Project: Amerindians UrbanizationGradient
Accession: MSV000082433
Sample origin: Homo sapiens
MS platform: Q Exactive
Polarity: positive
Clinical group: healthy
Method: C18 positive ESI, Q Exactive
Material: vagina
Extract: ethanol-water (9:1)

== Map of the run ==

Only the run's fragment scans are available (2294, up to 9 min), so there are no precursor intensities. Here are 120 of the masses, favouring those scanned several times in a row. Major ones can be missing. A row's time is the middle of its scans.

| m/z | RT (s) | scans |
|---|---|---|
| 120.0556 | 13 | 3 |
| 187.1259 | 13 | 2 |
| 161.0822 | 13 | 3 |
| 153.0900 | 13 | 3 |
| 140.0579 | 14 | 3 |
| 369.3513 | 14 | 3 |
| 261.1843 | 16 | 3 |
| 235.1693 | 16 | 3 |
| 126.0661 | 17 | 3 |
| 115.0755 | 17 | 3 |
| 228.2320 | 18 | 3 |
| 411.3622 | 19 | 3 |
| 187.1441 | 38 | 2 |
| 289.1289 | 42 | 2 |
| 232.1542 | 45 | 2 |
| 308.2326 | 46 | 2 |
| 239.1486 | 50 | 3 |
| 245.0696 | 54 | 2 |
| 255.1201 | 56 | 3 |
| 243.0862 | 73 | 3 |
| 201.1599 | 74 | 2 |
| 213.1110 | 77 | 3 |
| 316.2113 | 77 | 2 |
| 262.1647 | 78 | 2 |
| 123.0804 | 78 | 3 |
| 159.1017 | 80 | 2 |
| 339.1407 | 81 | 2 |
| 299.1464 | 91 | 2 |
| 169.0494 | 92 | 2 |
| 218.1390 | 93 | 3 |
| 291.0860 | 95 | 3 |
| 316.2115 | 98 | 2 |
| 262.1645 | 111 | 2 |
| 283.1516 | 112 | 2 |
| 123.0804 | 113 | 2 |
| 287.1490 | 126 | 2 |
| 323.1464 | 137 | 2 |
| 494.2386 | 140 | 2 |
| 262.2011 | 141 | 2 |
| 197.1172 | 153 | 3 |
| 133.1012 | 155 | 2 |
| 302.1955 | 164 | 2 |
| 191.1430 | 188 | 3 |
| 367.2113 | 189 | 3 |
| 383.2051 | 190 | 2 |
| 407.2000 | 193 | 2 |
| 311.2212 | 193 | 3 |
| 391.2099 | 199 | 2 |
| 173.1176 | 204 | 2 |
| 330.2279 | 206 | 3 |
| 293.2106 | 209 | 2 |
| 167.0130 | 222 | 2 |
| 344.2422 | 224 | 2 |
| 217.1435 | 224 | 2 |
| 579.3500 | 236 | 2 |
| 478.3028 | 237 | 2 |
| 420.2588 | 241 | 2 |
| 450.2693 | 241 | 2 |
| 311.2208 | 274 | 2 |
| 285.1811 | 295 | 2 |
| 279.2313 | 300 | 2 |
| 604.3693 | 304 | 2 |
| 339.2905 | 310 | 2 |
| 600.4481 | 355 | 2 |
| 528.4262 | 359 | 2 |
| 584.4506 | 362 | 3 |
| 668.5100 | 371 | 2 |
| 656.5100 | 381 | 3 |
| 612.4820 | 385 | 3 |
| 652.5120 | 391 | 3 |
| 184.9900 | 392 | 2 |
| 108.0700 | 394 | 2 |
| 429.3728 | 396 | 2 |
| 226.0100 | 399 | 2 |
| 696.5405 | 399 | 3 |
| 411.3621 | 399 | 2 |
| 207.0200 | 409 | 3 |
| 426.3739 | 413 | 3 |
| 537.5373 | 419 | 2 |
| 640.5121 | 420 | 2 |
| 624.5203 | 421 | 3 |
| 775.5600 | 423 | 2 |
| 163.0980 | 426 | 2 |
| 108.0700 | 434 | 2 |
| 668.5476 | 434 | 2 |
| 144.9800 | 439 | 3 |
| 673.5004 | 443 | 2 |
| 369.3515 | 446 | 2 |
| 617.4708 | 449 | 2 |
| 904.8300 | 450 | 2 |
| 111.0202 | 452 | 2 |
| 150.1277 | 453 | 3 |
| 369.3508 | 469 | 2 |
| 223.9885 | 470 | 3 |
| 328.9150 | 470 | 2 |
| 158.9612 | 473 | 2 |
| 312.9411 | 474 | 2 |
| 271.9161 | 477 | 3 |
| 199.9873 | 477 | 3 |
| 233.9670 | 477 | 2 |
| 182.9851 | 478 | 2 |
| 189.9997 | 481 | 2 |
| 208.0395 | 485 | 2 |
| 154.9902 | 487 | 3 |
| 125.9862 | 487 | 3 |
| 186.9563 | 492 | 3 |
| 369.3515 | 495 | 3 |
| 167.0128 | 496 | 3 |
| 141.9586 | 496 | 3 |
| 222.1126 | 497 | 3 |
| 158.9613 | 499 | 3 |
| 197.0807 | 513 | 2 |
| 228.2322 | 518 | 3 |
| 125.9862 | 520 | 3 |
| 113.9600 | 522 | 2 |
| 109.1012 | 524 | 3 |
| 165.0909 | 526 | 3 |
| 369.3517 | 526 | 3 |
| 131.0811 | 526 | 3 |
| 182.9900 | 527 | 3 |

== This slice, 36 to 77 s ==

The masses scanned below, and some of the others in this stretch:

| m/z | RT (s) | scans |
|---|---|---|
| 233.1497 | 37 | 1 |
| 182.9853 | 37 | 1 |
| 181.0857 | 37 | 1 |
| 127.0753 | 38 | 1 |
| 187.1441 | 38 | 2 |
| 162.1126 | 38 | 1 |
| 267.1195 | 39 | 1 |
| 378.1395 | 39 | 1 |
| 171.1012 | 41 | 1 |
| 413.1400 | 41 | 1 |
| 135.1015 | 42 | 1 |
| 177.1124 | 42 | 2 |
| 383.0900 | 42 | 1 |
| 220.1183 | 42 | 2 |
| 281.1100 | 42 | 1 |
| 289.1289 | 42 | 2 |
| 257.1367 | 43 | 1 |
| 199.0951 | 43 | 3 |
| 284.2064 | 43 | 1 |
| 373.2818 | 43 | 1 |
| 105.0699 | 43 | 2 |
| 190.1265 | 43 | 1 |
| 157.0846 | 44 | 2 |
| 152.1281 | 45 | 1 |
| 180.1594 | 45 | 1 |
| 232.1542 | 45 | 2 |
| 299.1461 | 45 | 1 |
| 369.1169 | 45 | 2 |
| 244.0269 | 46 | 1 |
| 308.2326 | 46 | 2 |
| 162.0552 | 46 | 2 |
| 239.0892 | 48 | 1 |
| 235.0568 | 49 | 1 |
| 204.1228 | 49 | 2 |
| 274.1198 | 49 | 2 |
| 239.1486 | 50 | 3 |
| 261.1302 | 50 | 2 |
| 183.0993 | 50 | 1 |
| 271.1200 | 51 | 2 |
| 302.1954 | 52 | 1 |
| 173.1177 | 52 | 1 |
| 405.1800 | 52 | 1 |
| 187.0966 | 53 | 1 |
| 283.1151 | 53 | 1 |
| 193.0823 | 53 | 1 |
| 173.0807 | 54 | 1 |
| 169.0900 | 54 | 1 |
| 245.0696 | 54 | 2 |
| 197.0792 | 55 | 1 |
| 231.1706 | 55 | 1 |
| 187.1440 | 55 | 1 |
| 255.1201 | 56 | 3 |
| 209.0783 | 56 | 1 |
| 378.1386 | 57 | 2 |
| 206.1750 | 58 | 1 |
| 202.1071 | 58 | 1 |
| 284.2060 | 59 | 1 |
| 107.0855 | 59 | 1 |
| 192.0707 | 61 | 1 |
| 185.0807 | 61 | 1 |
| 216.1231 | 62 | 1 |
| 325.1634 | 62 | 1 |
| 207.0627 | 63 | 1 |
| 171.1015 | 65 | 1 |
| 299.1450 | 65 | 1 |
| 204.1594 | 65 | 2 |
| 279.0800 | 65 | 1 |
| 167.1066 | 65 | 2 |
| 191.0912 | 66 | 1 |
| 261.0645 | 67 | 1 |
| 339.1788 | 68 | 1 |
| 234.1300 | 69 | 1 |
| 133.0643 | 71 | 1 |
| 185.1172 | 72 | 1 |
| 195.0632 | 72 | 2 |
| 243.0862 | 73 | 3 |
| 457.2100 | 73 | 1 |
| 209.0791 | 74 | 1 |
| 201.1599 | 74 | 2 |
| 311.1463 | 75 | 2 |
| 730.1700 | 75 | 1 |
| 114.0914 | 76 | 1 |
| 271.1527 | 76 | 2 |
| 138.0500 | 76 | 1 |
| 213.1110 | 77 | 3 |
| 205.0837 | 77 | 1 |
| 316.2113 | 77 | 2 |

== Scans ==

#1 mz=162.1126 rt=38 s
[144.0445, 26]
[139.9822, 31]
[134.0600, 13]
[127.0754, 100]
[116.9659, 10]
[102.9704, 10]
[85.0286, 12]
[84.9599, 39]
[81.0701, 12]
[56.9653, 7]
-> Likely formula C7H12O3 ([M+NH4]+, ion C7H16NO3+).
Possible structures for C7H12O3 [M+NH4]+ (probability):
- 5-(2-hydroxypropyl)oxolan-2-one, CC(O)CC1CCC(=O)O1 (0.24)
- 3-(oxolan-2-yl)propanoic acid, O=C(O)CCC1CCCO1 (0.04)
- none of these (0.72)
Peak assignments:
- 127.0754 C7H11O2+ (H2O + NH3 lost)
- 85.0286 C4H5O2+
- 81.0701 C6H9+

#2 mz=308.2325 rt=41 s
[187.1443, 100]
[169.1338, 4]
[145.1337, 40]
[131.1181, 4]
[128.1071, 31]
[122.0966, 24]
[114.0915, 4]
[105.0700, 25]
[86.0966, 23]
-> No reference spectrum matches. Ranked ion formulas (unconfirmed): C17H30N3O2+, score 0.71. Under C17H30N3O2+: fragment formulas: 187.1443 C9H19N2O2+, 145.1337 C7H17N2O+, 131.1181 C6H15N2O+, 128.1071 C7H14NO+, 122.0966 C8H12N+, 114.0915 C6H12NO+, 105.0700 C8H9+, 86.0966 C5H12N+.

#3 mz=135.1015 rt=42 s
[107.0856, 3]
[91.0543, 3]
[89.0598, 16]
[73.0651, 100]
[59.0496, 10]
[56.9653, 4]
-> The ion is C6H15O3+.
Peak assignments:
- 89.0598 C4H9O2+ (C2H6O lost)
- 73.0651 C4H9O+ (C2H6O2 lost)
- 59.0496 C3H7O+ (C3H8O2 lost)

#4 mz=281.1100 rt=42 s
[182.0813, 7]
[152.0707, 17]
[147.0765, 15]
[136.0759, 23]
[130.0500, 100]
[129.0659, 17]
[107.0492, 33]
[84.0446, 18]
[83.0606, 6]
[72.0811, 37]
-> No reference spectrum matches. No confident formula. By mass alone: 147.0765 C5H11N2O3+, 136.0759 C8H10NO+, 130.0500 C5H8NO3+, 129.0659 C5H9N2O2+, 107.0492 C7H7O+, 84.0446 C4H6NO+, 83.0606 C4H7N2+, 72.0811 C4H10N+. Often a marker: 136.0759 (tyrosine immonium), 84.0446 (glutamate or glutamine fragment); isomers are possible.

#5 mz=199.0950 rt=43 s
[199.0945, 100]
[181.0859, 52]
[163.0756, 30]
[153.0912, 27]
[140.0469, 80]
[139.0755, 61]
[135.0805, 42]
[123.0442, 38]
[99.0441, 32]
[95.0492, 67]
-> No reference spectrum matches. No confident formula. By mass alone: 123.0442 C7H7O2+, 99.0441 C5H7O2+, 95.0492 C6H7O+.

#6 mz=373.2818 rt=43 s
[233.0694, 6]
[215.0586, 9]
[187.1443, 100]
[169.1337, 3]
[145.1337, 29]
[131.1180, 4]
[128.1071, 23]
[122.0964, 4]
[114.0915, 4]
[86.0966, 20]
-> The ion is C18H37N4O4+.
Peak assignments:
- 187.1443 C9H19N2O2+
- 145.1337 C7H17N2O+
- 128.1071 C7H14NO+
- 86.0966 C5H12N+

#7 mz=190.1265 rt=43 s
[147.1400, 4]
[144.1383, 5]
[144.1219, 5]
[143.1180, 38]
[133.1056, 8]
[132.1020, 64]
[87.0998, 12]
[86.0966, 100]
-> Likely formula C8H16N2O3 ([M+H]+, ion C8H17N2O3+). Likely class: Carboxylic acids and derivatives. The selected precursor is its M+1 isotope peak.

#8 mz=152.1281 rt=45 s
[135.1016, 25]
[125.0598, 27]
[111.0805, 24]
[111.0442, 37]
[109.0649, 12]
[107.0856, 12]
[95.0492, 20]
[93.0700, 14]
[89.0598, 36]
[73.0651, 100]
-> Tentatively 2-(2-Ethoxyethoxy)ethanol, CCOCCOCCO (C6H14O3, [M+NH4]+).

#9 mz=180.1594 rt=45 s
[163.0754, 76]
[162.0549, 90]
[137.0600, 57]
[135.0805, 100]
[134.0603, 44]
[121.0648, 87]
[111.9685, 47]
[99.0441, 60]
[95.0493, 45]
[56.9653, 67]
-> Best ion formula, uncertain: C8H22NO3+. Another ion of the same compound would help confirm this. Some main peaks are unassigned, so the spectrum may be mixed.

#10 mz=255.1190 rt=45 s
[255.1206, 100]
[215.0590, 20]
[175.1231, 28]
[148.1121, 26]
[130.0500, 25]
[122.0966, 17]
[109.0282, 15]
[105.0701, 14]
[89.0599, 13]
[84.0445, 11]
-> Best ion formula, uncertain: C11H20NaO5+. A better scan would help confirm this.

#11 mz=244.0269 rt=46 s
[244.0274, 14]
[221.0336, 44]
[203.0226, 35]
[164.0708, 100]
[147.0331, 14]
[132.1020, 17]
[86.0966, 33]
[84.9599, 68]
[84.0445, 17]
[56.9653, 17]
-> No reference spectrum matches. No confident formula. Losses from the precursor: SO3 to 164.0708. By mass alone: 84.0445 C4H6NO+. Often a marker: 84.0445 (glutamate or glutamine fragment); isomers are possible.

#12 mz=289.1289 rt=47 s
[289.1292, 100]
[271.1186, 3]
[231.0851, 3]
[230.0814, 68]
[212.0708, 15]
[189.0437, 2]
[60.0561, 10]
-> Best ion formula, uncertain: C14H17N4O3+.
Peak assignments:
- 289.1292 C14H17N4O3+ precursor
- 230.0814 C13H12NO3+ (CH5N3 lost)
- 212.0708 C13H10NO2+ (CH7N3O lost)

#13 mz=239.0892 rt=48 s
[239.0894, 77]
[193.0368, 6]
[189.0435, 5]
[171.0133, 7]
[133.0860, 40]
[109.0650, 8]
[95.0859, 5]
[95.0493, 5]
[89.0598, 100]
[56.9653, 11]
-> Likely formula C10H16O5 ([M+Na]+, ion C10H16NaO5+).
Peak assignments:
- 239.0894 C10H16NaO5+ precursor
- 109.0650 C7H9O+
- 95.0859 C7H11+
- 95.0493 C6H7O+
- 89.0598 C4H9O2+

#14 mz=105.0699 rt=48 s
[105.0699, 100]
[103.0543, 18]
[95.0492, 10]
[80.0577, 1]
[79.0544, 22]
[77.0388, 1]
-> The ion is C8H9+.

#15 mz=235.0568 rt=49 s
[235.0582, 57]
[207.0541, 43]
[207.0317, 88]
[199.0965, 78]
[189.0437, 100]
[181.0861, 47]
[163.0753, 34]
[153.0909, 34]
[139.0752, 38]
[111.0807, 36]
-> Best ion formula, uncertain: C10H12NaO5+. A better scan would help confirm this. Some main peaks are unassigned, so the spectrum may be mixed.

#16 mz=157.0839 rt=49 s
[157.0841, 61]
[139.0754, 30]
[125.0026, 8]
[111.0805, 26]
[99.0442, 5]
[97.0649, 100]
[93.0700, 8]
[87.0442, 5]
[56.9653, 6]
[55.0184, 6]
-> Best ion formula, uncertain: C6H14NaO3+. A better scan would help confirm this.
Peak assignments:
- 157.0841 C6H14NaO3+ precursor
- 97.0649 C6H9O+
- 87.0442 C4H7O2+
- 55.0184 C3H3O+

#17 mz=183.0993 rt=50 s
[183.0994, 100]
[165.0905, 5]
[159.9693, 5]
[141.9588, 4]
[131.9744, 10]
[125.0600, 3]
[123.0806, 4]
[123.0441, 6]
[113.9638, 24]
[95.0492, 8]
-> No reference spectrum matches. No confident formula. By mass alone: 125.0600 C7H9O2+, 123.0441 C7H7O2+.

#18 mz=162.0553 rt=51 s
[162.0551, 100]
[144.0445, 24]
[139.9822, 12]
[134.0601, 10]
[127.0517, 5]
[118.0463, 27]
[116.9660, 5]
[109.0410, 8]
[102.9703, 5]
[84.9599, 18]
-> Best ion formula, uncertain: C9H8NO2+.

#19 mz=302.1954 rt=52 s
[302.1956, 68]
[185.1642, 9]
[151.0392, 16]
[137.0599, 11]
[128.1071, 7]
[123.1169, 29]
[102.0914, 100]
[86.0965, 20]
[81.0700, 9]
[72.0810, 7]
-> Tentatively CC1(C)CC(OC(=O)CCC(=O)O)CC(C)(C)N1CCO (C15H27NO5, [M+H]+).
Possible structures for C15H27NO5 [M+H]+ (probability):
- CC1(C)CC(OC(=O)CCC(=O)O)CC(C)(C)N1CCO (0.67)
- none of these (0.33)
Peak assignments:
- 302.1956 C15H28NO5+ precursor
- 151.0392 C8H7O3+
- 137.0599 C8H9O2+
- 128.1071 C7H14NO+
- 123.1169 C9H15+
- 102.0914 C5H12NO+
- 86.0965 C5H12N+
- 81.0700 C6H9+
- 72.0810 C4H10N+

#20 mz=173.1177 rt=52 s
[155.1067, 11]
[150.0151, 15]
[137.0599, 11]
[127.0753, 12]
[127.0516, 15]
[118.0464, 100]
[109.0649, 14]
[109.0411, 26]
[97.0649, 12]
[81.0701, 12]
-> Likely formula C9H16O3 ([M+H]+, ion C9H17O3+). Some main peaks are unassigned, so the spectrum may be mixed.

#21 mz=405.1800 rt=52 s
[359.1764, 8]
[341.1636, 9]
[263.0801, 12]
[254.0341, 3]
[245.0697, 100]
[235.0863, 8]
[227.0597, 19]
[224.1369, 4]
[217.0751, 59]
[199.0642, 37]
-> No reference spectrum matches. Ranked ion formulas (unconfirmed): C16H29N4O6S+, score 0.27.

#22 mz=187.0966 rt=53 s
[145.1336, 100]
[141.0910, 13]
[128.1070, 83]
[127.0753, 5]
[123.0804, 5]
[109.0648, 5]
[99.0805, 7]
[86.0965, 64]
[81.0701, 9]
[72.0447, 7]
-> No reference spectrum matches. No confident formula. Losses from the precursor: CH2O2 to 141.0910. By mass alone: 99.0805 C6H11O+, 81.0701 C6H9+.

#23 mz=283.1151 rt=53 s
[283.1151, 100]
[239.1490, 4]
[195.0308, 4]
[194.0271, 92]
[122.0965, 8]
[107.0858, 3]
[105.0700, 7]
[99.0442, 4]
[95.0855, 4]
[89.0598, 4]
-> Best ion formula, uncertain: C12H20NaO6+. A better scan would help confirm this.

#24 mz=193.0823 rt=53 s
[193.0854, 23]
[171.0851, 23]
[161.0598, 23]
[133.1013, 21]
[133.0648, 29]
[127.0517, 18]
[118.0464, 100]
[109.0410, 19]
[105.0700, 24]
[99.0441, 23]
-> Best ion formula, uncertain: C9H14NaO3+. The call may need more than this one scan.

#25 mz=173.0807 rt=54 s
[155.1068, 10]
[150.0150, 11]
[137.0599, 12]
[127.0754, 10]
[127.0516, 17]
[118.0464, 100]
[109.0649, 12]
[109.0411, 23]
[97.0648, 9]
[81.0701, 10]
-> The ion is C8H13O4+. A better scan would help confirm this. Some main peaks are unassigned, so the spectrum may be mixed.

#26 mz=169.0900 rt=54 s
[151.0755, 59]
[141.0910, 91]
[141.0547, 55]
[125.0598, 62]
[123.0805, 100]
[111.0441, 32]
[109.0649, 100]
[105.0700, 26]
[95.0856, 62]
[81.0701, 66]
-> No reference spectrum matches. No confident formula.

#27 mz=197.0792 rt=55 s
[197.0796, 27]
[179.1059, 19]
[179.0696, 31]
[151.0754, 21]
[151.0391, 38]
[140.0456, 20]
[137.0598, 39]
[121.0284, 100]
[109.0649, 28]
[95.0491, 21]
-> Best ion formula, uncertain: C8H14NaO4+. The call may need more than this one scan.

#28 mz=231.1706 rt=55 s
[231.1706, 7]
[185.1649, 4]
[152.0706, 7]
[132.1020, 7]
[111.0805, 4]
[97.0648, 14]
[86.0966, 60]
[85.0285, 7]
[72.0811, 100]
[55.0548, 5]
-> Tentative: ValylIsoleucine (C11H22N2O3, [M+H]+), CCC(C)C(NC(=O)C(N)C(C)C)C(=O)O, or a close isomer.
Peak assignments:
- 231.1706 C11H23N2O3+ precursor
- 185.1649 C10H21N2O+ (CH2O2 lost)
- 132.1020 C6H14NO2+ (C5H9NO lost)
- 86.0966 C5H12N+
- 72.0811 C4H10N+
- 55.0548 C4H7+

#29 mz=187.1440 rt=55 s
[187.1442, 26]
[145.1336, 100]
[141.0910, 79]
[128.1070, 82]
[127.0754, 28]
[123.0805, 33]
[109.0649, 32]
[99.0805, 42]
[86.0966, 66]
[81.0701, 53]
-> Likely N-(5-acetamidopentyl)acetamide, CC(=O)NCCCCCNC(C)=O (C9H18N2O2, [M+H]+). Likely class: Carboxylic acids and derivatives.
Possible structures for C9H18N2O2 [M+H]+ (probability):
- N-(5-acetamidopentyl)acetamide, CC(=O)NCCCCCNC(C)=O (0.74)
- none of these (0.26)
Peak assignments:
- 187.1442 C9H19N2O2+ precursor
- 145.1336 C7H17N2O+ (C2H2O lost)
- 141.0910 C8H13O2+ (CH6N2 lost)
- 128.1070 C7H14NO+ from *CCCCCNC(C)=O
- 127.0754 C7H11O2+ (C2H8N2 lost)
- 109.0649 C7H9O+
- 99.0805 C6H11O+ (C3H8N2O lost)
- 86.0966 C5H12N+
- 81.0701 C6H9+

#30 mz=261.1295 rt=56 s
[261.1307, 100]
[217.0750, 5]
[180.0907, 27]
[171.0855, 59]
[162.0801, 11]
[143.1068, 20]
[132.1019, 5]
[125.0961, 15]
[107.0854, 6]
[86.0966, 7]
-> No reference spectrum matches. No confident formula. By mass alone: 107.0854 C8H11+.

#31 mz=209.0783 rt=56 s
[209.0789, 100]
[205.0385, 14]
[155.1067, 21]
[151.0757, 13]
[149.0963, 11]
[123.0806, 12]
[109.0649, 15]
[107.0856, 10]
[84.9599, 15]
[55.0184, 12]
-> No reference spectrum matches. No confident formula. By mass alone: 109.0649 C7H9O+, 107.0856 C8H11+, 55.0184 C3H3O+.

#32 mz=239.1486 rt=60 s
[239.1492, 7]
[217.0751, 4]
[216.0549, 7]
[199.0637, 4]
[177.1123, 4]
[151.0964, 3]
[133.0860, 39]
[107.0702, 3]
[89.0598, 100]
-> Likely pentaethylene glycol, OCCOCCOCCOCCOCCO (C10H22O6, [M+H]+).
Possible structures for C10H22O6 [M+H]+ (probability):
- pentaethylene glycol, OCCOCCOCCOCCOCCO (0.87)
- none of these (0.13)
Peak assignments:
- 239.1492 C10H23O6+ precursor
- 89.0598 C4H9O2+ from *CCOCCO

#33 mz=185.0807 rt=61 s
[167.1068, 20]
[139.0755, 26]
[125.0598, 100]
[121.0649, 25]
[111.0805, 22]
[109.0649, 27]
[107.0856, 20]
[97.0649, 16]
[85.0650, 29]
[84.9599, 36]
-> The ion is C9H13O4+.
Peak assignments:
- 139.0755 C8H11O2+ (CH2O2 lost)
- 125.0598 C7H9O2+ (C2H4O2 lost)
- 121.0649 C8H9O+ (CH2O2 + H2O lost)
- 111.0805 C7H11O+ (C2H2O3 lost)
- 109.0649 C7H9O+ (C2H4O3 lost)
- 107.0856 C8H11+ (CH2O4 lost)
- 97.0649 C6H9O+ (C3H4O3 lost)
- 85.0650 C5H9O+

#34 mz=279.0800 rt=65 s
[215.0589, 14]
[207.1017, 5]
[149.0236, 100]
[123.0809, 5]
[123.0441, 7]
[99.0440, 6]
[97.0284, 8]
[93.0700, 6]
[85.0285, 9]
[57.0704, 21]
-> Formula only (level 4): C13H14N2O3S, [M+H]+.
Peak assignments:
- 215.0589 C12H9NO3+•
- 207.1017 C12H15O3+ (CN2S lost)
- 149.0236 C8H5O3+
- 123.0441 C7H7O2+
- 99.0440 C5H7O2+
- 97.0284 C5H5O2+
- 93.0700 C7H9+
- 85.0285 C4H5O2+
- 57.0704 C4H9+

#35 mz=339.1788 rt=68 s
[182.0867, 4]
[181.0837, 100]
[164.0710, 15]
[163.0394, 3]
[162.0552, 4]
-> Best ion formula, uncertain: C16H28NaO6+. Another ion of the same compound would help confirm this.
Peak assignments:
- 181.0837 C8H14NaO3+

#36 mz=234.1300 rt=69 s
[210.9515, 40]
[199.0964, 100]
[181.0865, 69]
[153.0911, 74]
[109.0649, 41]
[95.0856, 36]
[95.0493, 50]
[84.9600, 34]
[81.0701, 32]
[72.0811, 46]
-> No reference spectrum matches. No confident formula. By mass alone: 95.0856 C7H11+, 81.0701 C6H9+, 72.0811 C4H10N+.

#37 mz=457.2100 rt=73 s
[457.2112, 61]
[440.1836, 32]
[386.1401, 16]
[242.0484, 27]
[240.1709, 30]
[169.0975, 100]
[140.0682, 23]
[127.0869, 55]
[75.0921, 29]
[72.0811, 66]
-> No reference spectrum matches. Ranked ion formulas (unconfirmed): C18H27F2N8O4+, score 0.74; C26H30N2NaO4+, score 0.25. Under C18H27F2N8O4+: assigned ions: 440.1836 C18H24F2N7O4+, 386.1401 C14H18F2N7O4+, 127.0869 C6H11N2O+, 75.0921 C3H11N2+, 72.0811 C4H10N+. Losses from the precursor: NH3 to 440.1836.

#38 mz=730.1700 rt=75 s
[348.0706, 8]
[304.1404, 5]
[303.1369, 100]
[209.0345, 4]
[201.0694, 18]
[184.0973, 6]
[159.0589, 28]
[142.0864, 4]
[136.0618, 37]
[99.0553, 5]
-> Likely 3'-dephospho-acetyl-coenzyme A, CC(=O)SCCNC(=O)CCNC(=O)C(O)C(C)(C)COP(=O)(O)OP(=O)(O)OCC1OC(n2cnc3c(N)ncnc32)C(O)C1O (C23H37N7O14P2S, [M+H]+).
Possible structures for C23H37N7O14P2S [M+H]+ (probability):
- 3'-dephospho-acetyl-coenzyme A, CC(=O)SCCNC(=O)CCNC(=O)C(O)C(C)(C)COP(=O)(O)OP(=O)(O)OCC1OC(n2cnc3c(N)ncnc32)C(O)C1O (0.72)
- none of these (0.28)
Peak assignments:
- 159.0589 C6H11N2OS+
- 136.0618 C5H6N5+ protonated adenine
- 99.0553 C4H7N2O+

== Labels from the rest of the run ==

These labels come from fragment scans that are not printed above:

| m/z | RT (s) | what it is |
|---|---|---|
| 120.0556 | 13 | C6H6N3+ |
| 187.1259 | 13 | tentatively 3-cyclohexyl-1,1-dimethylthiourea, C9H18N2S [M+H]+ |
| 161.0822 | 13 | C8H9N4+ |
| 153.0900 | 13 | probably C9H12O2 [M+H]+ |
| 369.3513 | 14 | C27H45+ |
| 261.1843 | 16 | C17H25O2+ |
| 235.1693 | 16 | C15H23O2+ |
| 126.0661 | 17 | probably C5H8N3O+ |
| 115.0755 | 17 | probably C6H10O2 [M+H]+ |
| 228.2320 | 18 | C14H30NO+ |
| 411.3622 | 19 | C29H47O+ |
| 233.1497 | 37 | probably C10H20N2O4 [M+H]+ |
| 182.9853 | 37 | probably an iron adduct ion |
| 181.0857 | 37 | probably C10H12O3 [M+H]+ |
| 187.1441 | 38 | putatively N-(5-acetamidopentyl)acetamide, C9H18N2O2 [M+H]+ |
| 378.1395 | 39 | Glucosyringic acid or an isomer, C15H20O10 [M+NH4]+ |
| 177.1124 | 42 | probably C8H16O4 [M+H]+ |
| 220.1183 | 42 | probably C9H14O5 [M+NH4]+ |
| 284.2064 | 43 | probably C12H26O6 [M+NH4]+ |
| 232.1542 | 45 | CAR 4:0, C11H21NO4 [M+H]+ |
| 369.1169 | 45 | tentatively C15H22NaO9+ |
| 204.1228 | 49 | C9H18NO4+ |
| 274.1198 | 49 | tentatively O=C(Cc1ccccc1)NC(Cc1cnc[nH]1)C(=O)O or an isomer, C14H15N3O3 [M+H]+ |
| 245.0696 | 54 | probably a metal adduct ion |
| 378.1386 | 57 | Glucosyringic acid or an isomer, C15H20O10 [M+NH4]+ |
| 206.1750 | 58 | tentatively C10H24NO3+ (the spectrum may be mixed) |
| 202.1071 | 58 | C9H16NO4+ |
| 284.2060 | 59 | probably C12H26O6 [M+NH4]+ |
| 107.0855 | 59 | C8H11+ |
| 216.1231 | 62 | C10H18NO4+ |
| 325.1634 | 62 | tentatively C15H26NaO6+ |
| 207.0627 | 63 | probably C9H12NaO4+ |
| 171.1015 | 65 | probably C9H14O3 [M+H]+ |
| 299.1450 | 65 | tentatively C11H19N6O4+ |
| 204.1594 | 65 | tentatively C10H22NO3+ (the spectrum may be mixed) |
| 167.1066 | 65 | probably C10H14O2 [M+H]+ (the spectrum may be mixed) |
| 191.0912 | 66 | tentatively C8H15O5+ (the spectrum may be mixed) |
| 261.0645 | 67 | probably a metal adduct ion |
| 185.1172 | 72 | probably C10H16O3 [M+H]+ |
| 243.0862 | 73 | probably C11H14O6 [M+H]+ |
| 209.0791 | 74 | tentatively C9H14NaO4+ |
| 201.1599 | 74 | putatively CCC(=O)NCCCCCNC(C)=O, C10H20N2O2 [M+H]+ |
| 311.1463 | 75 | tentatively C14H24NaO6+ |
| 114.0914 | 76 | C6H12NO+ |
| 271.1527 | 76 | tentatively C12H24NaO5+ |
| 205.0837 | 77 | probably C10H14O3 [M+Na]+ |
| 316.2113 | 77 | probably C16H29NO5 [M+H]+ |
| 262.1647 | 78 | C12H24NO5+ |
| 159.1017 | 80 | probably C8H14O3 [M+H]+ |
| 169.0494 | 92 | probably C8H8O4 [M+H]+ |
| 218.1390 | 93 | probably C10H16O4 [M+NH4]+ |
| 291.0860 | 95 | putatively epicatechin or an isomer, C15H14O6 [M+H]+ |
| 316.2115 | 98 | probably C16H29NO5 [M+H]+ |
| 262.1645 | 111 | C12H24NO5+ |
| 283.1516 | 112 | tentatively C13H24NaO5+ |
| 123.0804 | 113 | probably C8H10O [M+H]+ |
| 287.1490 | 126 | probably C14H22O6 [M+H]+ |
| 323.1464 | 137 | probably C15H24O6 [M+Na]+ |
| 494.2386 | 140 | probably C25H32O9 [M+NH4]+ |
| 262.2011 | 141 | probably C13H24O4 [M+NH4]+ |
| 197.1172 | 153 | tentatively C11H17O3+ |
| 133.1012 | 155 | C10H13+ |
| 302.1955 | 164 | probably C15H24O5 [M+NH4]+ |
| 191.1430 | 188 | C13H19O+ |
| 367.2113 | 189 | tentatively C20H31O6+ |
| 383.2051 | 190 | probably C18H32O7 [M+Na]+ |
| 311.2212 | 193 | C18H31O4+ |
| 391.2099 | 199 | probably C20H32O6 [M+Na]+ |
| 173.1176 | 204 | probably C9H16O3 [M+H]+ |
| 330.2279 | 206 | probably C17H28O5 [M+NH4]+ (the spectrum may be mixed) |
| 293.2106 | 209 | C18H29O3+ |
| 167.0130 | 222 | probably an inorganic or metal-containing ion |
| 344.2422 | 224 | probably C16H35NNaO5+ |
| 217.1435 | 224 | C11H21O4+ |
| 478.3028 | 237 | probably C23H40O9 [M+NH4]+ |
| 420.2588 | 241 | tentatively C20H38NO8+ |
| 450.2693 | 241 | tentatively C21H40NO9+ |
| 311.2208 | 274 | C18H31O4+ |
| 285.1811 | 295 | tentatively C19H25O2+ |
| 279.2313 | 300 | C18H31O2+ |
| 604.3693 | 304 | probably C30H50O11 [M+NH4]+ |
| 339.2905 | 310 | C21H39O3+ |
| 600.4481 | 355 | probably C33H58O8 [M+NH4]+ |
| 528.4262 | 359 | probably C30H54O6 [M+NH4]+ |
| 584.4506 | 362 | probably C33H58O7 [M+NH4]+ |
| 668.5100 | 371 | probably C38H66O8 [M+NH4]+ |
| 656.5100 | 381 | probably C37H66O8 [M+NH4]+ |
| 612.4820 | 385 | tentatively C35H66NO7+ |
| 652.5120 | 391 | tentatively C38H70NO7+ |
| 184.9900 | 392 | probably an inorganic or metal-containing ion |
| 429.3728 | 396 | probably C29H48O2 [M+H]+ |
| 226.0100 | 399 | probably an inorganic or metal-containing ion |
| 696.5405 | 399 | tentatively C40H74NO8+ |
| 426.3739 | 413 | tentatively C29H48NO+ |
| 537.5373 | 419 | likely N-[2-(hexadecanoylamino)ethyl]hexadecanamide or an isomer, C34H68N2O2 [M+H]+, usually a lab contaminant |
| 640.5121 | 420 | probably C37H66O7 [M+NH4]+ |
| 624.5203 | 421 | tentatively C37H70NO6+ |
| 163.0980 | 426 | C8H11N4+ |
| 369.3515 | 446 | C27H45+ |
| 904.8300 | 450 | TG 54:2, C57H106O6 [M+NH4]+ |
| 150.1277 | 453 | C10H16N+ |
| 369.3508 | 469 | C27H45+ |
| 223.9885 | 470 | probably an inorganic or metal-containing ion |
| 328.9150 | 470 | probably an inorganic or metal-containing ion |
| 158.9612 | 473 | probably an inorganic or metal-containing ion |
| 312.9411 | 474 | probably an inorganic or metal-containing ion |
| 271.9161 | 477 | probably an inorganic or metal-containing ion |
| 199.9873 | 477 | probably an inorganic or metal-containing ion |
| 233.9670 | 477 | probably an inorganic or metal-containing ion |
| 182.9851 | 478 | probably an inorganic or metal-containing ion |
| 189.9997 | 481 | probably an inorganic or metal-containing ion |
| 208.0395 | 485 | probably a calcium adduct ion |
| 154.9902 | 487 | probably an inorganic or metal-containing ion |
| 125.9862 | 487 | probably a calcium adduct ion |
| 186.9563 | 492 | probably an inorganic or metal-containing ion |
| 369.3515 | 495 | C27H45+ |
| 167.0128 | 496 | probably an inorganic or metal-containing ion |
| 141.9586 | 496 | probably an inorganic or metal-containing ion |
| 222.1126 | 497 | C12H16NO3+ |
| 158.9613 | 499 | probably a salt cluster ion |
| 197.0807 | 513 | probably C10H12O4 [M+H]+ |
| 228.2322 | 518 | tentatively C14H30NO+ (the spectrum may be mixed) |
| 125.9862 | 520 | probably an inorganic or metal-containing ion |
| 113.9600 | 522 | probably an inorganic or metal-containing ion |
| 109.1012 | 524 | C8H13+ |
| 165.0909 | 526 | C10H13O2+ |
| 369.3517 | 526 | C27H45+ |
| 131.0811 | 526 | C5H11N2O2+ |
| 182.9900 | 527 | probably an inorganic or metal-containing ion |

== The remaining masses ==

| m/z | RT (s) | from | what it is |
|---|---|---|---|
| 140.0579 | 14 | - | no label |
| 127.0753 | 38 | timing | probably [M+H-H2O]+ of the molecule that gives 162.1126 (C7H12O3) |
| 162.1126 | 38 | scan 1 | probably C7H12O3 [M+NH4]+ |
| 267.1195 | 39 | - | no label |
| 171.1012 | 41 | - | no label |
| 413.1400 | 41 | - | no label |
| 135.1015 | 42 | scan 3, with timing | probably [M+H]+ of the molecule that gives 152.1281 (tentatively 2-(2-Ethoxyethoxy)ethanol), usually a lab contaminant |
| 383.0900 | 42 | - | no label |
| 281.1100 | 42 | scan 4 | no label |
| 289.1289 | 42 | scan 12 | tentatively C14H17N4O3+ |
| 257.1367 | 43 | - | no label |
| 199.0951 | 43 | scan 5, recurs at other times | no label (perhaps background, or a peak's tail) |
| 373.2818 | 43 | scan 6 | C18H37N4O4+ |
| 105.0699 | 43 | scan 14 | probably C8H9+ |
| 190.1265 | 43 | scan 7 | perhaps an isotope peak of C8H17N2O3+ |
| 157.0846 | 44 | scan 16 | tentatively C6H14NaO3+ |
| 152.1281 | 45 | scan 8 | tentatively 2-(2-Ethoxyethoxy)ethanol, C6H14O3 [M+NH4]+, usually a lab contaminant |
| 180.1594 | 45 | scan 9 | tentatively C8H22NO3+ (the spectrum may be mixed) |
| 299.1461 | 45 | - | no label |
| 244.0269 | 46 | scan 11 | no label |
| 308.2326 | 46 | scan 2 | no label |
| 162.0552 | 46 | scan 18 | tentatively C9H8NO2+ |
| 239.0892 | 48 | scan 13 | probably C10H16O5 [M+Na]+ |
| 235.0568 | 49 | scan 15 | tentatively C10H12NaO5+ (the spectrum may be mixed) |
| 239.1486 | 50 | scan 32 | likely pentaethylene glycol, C10H22O6 [M+H]+, usually a lab contaminant |
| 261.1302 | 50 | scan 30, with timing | probably [M+Na]+ of the molecule that gives 239.1486 (likely pentaethylene glycol), usually a lab contaminant |
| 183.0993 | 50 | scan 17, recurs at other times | no label (perhaps background, or a peak's tail) |
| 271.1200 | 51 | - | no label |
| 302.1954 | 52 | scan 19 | tentatively CC1(C)CC(OC(=O)CCC(=O)O)CC(C)(C)N1CCO, C15H27NO5 [M+H]+, usually a lab contaminant |
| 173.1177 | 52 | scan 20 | probably C9H16O3 [M+H]+ (the spectrum may be mixed) |
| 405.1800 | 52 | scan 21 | no label |
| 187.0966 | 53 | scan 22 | no label |
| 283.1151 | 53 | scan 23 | tentatively C12H20NaO6+ |
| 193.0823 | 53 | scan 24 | tentatively C9H14NaO3+ |
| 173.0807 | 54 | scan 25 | probably C8H13O4+ (the spectrum may be mixed) |
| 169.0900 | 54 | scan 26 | no label |
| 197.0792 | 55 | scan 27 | tentatively C8H14NaO4+ |
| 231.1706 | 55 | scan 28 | tentatively ValylIsoleucine or an isomer, C11H22N2O3 [M+H]+ |
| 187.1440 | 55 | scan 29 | likely N-(5-acetamidopentyl)acetamide, C9H18N2O2 [M+H]+ |
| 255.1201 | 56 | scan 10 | tentatively C11H20NaO5+ |
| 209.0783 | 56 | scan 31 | no label |
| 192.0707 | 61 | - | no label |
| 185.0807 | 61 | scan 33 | C9H13O4+ |
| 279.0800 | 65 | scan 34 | probably C13H14N2O3S [M+H]+ |
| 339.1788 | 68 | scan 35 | tentatively C16H28NaO6+ |
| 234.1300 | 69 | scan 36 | no label |
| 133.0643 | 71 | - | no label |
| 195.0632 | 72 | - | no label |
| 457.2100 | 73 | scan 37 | no label |
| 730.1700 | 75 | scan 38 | likely 3'-dephospho-acetyl-coenzyme A, C23H37N7O14P2S [M+H]+ |
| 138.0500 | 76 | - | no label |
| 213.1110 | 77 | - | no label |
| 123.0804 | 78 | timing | probably [M+H-2H2O]+ of the molecule that gives 159.1017 (C8H14O3) |
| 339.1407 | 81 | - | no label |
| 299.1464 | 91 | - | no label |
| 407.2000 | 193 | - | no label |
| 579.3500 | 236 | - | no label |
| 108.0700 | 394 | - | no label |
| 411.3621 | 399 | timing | probably [M+H-H2O]+ of the molecule that gives 429.3728 (C29H48O2) |
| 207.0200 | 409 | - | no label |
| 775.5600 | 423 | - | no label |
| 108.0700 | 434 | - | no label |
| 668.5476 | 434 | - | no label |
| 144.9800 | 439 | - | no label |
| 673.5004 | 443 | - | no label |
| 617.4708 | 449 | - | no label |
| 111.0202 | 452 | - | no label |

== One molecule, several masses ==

- At 38 s, 2 masses probably come from one molecule, C7H12O3: 162.1126 [M+NH4]+ and 127.0753 [M+H-H2O]+.
- At 45 s, 2 masses probably come from one molecule, tentatively 2-(2-Ethoxyethoxy)ethanol (C6H14O3), usually a lab contaminant: 152.1281 [M+NH4]+ and 135.1015 [M+H]+.
- At 50 s, 2 masses probably come from one molecule, likely pentaethylene glycol (C10H22O6), usually a lab contaminant: 239.1486 [M+H]+ and 261.1302 [M+Na]+.
- At 80 s, 2 masses probably come from one molecule, C8H14O3: 159.1017 [M+H]+ and 123.0804 [M+H-2H2O]+.
- At 396 s, 2 masses probably come from one molecule, C29H48O2: 429.3728 [M+H]+ and 411.3621 [M+H-H2O]+.